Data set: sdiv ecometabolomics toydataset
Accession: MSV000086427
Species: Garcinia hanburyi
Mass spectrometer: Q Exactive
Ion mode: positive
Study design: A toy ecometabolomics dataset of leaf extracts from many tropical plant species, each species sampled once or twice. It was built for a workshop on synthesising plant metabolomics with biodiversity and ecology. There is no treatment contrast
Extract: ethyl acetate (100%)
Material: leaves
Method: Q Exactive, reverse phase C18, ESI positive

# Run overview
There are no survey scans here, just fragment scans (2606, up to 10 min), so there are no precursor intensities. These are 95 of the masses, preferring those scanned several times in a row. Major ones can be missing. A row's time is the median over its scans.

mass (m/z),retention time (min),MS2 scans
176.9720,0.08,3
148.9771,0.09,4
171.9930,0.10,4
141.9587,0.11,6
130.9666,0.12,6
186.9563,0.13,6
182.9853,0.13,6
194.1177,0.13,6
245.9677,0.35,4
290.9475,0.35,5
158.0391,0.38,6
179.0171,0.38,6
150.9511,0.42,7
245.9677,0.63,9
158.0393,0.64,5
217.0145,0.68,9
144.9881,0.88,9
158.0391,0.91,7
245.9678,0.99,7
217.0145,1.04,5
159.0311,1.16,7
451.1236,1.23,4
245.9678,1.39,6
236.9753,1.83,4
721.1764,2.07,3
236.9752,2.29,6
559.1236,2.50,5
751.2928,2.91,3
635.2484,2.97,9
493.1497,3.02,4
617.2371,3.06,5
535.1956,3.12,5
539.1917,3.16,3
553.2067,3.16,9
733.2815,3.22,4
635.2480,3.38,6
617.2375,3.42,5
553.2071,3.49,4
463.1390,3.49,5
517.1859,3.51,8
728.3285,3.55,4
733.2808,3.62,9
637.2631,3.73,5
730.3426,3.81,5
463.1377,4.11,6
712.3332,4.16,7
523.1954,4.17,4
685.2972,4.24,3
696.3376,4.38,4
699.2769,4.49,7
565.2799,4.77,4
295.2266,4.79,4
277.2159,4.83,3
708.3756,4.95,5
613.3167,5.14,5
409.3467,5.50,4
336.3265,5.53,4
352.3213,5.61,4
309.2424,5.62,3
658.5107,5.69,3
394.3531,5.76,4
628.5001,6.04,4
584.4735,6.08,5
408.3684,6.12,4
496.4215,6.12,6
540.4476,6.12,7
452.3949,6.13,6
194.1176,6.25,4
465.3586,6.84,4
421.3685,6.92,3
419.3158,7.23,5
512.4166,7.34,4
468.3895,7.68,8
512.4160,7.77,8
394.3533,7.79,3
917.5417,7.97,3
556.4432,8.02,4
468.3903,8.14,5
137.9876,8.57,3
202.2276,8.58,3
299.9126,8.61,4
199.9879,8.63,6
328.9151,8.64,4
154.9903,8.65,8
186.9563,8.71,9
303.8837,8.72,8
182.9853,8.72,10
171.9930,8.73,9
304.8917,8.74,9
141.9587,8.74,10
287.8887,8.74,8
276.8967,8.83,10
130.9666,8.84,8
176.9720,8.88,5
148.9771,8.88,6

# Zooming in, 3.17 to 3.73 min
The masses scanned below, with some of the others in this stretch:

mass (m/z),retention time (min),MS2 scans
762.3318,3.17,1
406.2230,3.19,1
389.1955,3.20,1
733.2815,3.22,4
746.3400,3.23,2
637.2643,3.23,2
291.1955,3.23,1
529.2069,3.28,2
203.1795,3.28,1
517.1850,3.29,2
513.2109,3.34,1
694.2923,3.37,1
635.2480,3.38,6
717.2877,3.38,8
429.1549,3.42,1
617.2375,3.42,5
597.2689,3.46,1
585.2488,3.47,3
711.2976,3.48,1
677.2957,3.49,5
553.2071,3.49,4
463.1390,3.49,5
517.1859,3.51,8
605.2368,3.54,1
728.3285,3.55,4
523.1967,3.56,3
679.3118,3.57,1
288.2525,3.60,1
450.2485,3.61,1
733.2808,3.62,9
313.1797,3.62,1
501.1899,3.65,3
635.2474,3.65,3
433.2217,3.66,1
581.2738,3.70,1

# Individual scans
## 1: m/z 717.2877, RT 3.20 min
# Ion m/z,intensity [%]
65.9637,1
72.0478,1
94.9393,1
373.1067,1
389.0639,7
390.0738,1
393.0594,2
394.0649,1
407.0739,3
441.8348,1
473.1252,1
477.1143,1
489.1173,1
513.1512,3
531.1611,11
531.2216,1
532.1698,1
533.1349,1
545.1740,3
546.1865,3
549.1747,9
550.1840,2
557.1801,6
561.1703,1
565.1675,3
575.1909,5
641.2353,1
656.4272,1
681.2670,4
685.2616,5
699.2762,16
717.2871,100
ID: Mass differences fit H2O to 699.2762, CH4O to 685.2616, 2 H2O to 681.2670. Formula candidates: C35H45N2O14+ 0.37. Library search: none.

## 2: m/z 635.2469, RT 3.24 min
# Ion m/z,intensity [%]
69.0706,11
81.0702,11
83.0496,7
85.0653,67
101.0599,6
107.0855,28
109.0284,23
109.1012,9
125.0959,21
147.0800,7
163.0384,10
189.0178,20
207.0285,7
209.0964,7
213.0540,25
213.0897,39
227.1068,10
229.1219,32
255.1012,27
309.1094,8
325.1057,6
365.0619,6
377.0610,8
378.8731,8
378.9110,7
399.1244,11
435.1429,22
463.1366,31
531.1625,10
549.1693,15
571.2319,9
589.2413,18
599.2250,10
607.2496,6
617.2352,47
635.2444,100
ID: Mass differences fit H2O to 617.2352, 2 H2O to 599.2250, CH2O2 to 589.2413, CH2O2 + H2O to 571.2319. By mass alone: 109.1012 C8H13+, 107.0855 C8H11+, 85.0653 C5H9O+, 81.0702 C6H9+, 69.0706 C5H9+. Formula candidates: C34H36N4NaO7+ 0.09. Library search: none.

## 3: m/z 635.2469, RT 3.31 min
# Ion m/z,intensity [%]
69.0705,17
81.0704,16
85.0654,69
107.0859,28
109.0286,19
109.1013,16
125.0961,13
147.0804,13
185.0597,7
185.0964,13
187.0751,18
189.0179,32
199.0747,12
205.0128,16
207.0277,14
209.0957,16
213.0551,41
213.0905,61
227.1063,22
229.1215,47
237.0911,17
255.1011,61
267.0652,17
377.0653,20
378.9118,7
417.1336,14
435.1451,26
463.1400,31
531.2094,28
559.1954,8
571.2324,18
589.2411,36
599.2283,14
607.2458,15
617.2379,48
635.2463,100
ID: Mass differences fit H2O to 617.2379, 2 H2O to 599.2283, CH2O2 to 589.2411, CH2O2 + H2O to 571.2324. Fragments: 617.2379 C35H37O10+, 463.1400 C26H23O8+, 255.1011 C16H15O3+, 213.0905 C14H13O2+, 213.0551 C13H9O3+, 85.0654 C5H9O+. Tentative composition C35H39O11+. Confidence 0.54.

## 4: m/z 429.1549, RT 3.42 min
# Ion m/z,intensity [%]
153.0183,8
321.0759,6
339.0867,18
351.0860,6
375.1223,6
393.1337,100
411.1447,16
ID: Fragment formulas: 411.1447 C23H23O7+, 393.1337 C23H21O6+, 339.0867 C19H15O6+. Ion C23H25O8+, likely [M+H]+ of C23H24O8; structure open. Confidence 0.94.

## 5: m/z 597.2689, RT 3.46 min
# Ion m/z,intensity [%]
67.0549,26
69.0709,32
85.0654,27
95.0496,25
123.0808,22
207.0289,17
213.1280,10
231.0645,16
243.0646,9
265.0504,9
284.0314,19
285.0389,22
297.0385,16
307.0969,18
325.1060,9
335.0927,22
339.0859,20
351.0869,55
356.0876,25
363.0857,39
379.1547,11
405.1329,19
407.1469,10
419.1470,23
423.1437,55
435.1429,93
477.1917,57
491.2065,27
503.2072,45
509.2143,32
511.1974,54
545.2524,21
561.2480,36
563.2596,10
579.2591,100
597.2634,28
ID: Mass differences fit H2O to 579.2591, 2 H2O to 561.2480. Assigned ions: 579.2591 C33H39O9+, 435.1429 C25H23O7+. Ion C33H41O10+, likely [M+H]+ of C33H40O10; structure open. Confidence 0.70.

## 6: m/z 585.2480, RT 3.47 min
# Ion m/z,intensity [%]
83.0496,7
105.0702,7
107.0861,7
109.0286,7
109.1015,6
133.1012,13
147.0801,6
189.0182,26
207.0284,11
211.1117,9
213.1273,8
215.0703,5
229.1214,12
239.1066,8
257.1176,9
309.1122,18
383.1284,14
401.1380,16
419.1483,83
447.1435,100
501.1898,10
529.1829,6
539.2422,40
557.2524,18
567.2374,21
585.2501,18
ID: Mass differences fit H2O to 567.2374, CO to 557.2524, CH2O2 to 539.2422. Assigned ions: 567.2374 C35H35O7+, 557.2524 C34H37O7+, 539.2422 C34H35O6+, 447.1435 C26H23O7+, 419.1483 C25H23O6+, 309.1122 C19H17O4+. Tentative composition C35H37O8+. Confidence 0.70.

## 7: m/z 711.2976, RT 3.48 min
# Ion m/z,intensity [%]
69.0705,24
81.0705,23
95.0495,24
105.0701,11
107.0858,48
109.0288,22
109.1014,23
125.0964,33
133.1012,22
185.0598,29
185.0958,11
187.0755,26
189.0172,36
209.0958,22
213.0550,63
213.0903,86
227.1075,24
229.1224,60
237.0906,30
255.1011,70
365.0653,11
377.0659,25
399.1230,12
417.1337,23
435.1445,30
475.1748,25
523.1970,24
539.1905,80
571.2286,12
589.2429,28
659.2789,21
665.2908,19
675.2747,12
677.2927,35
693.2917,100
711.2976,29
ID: Mass differences fit CH2O2 to 665.2908. By mass alone: 109.1014 C8H13+, 107.0858 C8H11+, 95.0495 C6H7O+, 81.0705 C6H9+, 69.0705 C5H9+. Formula candidates: C36H48NaO13+ 0.20. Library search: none.

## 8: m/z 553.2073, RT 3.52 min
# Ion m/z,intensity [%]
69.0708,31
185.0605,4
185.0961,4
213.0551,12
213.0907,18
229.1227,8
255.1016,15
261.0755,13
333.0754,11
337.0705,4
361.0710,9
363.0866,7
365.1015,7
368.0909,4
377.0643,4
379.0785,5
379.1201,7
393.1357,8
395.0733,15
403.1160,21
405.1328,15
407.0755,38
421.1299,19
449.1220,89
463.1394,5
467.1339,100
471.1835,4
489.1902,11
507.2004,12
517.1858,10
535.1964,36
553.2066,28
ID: Assigned product ions: 535.1964 C30H31O9+, 467.1339 C25H23O9+, 449.1220 C25H21O8+, 421.1299 C24H21O7+, 407.0755 C22H15O8+, 69.0708 C5H9+. Ion C30H33O10+, likely [M+H]+ of C30H32O10; structure open. Confidence 0.87.

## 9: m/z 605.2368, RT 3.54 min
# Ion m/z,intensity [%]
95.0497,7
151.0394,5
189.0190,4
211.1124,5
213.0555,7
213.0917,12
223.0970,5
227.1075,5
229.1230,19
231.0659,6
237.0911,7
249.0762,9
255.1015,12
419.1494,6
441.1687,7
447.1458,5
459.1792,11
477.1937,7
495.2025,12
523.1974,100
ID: Mass differences fit C6H10O4 to 459.1792. By mass alone: 95.0497 C6H7O+. Formula candidates: C34H37O10+ 0.17. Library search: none.

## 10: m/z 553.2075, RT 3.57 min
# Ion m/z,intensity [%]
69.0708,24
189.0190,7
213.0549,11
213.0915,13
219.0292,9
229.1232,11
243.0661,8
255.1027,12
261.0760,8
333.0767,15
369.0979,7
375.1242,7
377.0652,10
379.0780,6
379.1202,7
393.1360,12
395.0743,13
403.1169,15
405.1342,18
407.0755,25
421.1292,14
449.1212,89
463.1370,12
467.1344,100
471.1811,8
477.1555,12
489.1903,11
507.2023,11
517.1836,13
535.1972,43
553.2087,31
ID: Mass differences fit H2O to 535.1972, CH2O2 to 507.2023, CH2O2 + H2O to 489.1903. Assigned product ions: 535.1972 C30H31O9+, 467.1344 C25H23O9+, 407.0755 C22H15O8+, 69.0708 C5H9+. Ion C30H33O10+, likely [M+H]+ of C30H32O10; structure open. Confidence 0.86.

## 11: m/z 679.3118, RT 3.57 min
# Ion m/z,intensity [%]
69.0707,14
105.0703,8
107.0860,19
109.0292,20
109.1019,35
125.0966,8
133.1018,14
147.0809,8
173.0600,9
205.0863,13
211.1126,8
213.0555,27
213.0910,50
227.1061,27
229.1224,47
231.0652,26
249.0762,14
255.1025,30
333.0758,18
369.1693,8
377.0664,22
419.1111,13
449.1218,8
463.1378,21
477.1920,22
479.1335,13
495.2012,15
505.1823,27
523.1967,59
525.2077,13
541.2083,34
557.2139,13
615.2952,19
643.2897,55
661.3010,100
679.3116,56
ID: Mass differences fit H2O to 661.3010, 2 H2O to 643.2897, CH2O2 + H2O to 615.2952. Assigned product ions: 661.3010 C38H45O10+, 643.2897 C38H43O9+, 523.1967 C29H31O9+, 229.1224 C15H17O2+, 213.0910 C14H13O2+, 109.1019 C8H13+. Ion C38H47O11+, likely [M+H]+ of C38H46O11; structure open. Confidence 0.83.
Candidates for C38H46O11 [M+H]+, with the chance of each:
CC(=CCC12OC(C)(C)C3CC(C=C4C(=O)c5c(O)c6c(c(CC(O)C(C)(C)O)c5OC431)OC(C)(CC=CC(C)(C)O)C=C6)C2=O)OC=O 19%
none of these 81%

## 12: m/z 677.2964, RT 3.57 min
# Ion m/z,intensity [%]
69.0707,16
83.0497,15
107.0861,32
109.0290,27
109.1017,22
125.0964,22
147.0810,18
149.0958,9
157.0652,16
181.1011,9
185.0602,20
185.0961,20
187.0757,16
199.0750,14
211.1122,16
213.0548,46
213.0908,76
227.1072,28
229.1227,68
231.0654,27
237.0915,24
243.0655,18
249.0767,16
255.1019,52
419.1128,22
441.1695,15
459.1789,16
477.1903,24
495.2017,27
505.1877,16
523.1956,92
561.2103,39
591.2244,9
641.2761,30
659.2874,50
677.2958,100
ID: Mass differences fit H2O to 659.2874, 2 H2O to 641.2761. Peaks explained: 659.2874 C38H43O10+, 523.1956 C29H31O9+, 255.1019 C16H15O3+, 229.1227 C15H17O2+, 213.0908 C14H13O2+, 213.0548 C13H9O3+. Ion C38H45O11+, likely [M+H]+ of C38H44O11; structure open. Confidence 0.75.

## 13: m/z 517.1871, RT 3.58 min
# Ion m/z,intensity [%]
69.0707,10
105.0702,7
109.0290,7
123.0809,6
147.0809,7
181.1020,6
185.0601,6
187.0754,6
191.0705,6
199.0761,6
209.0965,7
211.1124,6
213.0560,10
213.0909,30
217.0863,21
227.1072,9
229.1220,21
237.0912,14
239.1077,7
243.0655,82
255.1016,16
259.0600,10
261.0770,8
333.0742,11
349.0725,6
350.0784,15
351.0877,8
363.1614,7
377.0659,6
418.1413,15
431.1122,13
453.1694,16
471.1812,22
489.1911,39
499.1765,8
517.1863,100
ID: Elutes with scan 8, and the two masses fit one molecule, C30H32O10, as [M+H]+ there and [M+H-2H2O]+ here. The ion is then C30H29O8+.
Candidates for C30H28O8 [M+H]+, with the chance of each:
C=C(C)C1Cc2c(oc3c(CC=C(C)C)c4c(c(O)c3c2=O)C=CC(C)(C)O4)C23OC12C(=O)C(O)=CC3=O 11%
none of these 89%

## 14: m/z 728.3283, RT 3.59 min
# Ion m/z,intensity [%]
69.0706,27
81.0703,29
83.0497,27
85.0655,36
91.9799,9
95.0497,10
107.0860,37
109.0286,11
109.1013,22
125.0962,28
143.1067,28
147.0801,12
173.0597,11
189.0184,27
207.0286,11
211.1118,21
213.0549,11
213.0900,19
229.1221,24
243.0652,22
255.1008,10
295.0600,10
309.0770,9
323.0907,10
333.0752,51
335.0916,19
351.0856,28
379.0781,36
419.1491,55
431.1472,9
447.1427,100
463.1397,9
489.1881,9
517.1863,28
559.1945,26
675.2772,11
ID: By mass alone: 107.0860 C8H11+, 85.0655 C5H9O+, 83.0497 C5H7O+, 81.0703 C6H9+, 69.0706 C5H9+. No confident formula. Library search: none.

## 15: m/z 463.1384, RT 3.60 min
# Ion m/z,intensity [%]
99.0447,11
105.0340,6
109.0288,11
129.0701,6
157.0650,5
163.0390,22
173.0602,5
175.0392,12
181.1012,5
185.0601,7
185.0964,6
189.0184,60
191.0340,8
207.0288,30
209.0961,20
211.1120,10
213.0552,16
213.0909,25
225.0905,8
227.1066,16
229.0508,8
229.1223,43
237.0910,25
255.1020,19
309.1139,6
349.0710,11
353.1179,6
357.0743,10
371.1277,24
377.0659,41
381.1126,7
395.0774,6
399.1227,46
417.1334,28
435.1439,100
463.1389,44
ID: Mass differences fit CO to 435.1439, CH2O2 to 417.1334, CH2O2 + H2O to 399.1227. Fragment formulas: 435.1439 C25H23O7+, 399.1227 C25H19O5+, 229.1223 C15H17O2+. Tentative composition C26H23O8+. Confidence 0.56.

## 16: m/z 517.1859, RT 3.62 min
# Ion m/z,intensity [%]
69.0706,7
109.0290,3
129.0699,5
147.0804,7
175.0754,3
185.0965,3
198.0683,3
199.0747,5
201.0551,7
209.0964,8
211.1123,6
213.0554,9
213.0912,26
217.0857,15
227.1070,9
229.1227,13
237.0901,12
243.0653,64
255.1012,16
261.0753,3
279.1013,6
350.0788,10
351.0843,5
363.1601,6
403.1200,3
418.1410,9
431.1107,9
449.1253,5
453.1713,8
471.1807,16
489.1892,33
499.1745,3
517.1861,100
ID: Comes out with scan 8, and the two masses fit one molecule, C30H32O10, as [M+H]+ there and [M+H-2H2O]+ here. That would make the ion C30H29O8+.
Candidates for C30H28O8 [M+H]+, with the chance of each:
C=C(C)C1Cc2c(oc3c(CC=C(C)C)c4c(c(O)c3c2=O)C=CC(C)(C)O4)C23OC12C(=O)C(O)=CC3=O 11%
none of these 89%

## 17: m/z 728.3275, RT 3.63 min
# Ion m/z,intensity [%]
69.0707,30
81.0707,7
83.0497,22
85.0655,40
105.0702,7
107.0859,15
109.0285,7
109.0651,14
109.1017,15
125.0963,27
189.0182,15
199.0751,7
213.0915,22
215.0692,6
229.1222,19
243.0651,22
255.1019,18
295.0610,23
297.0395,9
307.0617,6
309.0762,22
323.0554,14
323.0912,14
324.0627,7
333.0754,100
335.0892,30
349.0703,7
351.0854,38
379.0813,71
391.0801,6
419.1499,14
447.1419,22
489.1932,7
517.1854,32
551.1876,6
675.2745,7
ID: By mass alone: 109.1017 C8H13+, 107.0859 C8H11+, 85.0655 C5H9O+, 83.0497 C5H7O+, 69.0707 C5H9+. No confident formula. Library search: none.

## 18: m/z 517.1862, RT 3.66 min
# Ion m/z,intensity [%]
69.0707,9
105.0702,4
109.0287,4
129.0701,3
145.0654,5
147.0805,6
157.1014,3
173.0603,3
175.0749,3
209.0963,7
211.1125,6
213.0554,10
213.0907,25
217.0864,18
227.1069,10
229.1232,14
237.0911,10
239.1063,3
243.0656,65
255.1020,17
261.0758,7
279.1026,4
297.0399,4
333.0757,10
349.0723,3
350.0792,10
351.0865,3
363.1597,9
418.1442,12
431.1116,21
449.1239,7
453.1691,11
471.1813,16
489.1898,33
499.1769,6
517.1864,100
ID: Elutes with scan 8, and together they fit one molecule, C30H32O10, as [M+H]+ there and [M+H-2H2O]+ here. The ion is then C30H29O8+.
Candidates for C30H28O8 [M+H]+, with the chance of each:
C=C(C)C1Cc2c(oc3c(CC=C(C)C)c4c(c(O)c3c2=O)C=CC(C)(C)O4)C23OC12C(=O)C(O)=CC3=O 11%
none of these 89%

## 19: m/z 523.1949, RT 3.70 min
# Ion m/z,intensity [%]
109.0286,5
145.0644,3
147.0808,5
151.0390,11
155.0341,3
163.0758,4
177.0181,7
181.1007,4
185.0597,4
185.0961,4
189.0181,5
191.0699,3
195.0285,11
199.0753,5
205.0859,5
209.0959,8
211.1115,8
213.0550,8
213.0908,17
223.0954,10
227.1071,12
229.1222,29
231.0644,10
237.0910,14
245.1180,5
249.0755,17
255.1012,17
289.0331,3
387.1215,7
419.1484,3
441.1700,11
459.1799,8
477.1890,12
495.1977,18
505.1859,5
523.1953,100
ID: Mass differences fit H2O to 505.1859, CH2O2 to 477.1890, CH2O2 + H2O to 459.1799. Assigned ions: 229.1222 C15H17O2+, 213.0908 C14H13O2+. Tentative composition C29H31O9+. Confidence 0.80.

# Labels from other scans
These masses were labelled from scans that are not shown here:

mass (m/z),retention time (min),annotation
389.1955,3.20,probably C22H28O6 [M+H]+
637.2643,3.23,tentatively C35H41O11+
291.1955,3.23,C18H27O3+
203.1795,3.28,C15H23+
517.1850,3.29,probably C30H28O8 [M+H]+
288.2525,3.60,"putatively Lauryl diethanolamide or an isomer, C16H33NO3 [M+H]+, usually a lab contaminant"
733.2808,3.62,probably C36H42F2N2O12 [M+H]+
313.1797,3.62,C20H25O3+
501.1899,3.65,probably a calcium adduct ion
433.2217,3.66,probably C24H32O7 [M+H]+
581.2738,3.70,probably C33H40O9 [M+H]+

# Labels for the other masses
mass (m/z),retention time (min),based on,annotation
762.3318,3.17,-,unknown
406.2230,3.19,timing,probably [M+NH4]+ of the molecule that gives 389.1955 (C22H28O6)
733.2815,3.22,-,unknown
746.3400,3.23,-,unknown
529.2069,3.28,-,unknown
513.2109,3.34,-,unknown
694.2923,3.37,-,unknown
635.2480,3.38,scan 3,tentatively C35H39O11+
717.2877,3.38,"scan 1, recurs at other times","unknown (perhaps background, or a peak's tail)"
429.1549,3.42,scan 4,probably C23H24O8 [M+H]+
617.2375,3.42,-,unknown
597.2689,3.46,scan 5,probably C33H40O10 [M+H]+
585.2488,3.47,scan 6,tentatively C35H37O8+
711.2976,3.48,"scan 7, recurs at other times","unknown (perhaps background, or a peak's tail)"
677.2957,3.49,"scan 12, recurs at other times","probably C38H44O11 [M+H]+ (perhaps background, or a peak's tail)"
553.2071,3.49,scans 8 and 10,probably C30H32O10 [M+H]+
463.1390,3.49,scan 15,tentatively C26H23O8+
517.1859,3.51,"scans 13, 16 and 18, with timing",probably [M+H-2H2O]+ of the molecule that gives 553.2071 (C30H32O10)
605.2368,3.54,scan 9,unknown
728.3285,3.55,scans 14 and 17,unknown
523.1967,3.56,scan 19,tentatively C29H31O9+
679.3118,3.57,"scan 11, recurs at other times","probably C38H46O11 [M+H]+ (perhaps background, or a peak's tail)"
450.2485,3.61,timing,probably [M+NH4]+ of the molecule that gives 433.2217 (C24H32O7)
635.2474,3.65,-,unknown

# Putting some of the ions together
- At 3.20 min, 2 masses probably come from one molecule, C22H28O6: 389.1955 [M+H]+ and 406.2230 [M+NH4]+.
- At 3.49 min, 2 masses probably come from one molecule, C30H32O10: 553.2071 [M+H]+ and 517.1859 [M+H-2H2O]+.
- At 3.66 min, 2 masses probably come from one molecule, C24H32O7: 433.2217 [M+H]+ and 450.2485 [M+NH4]+.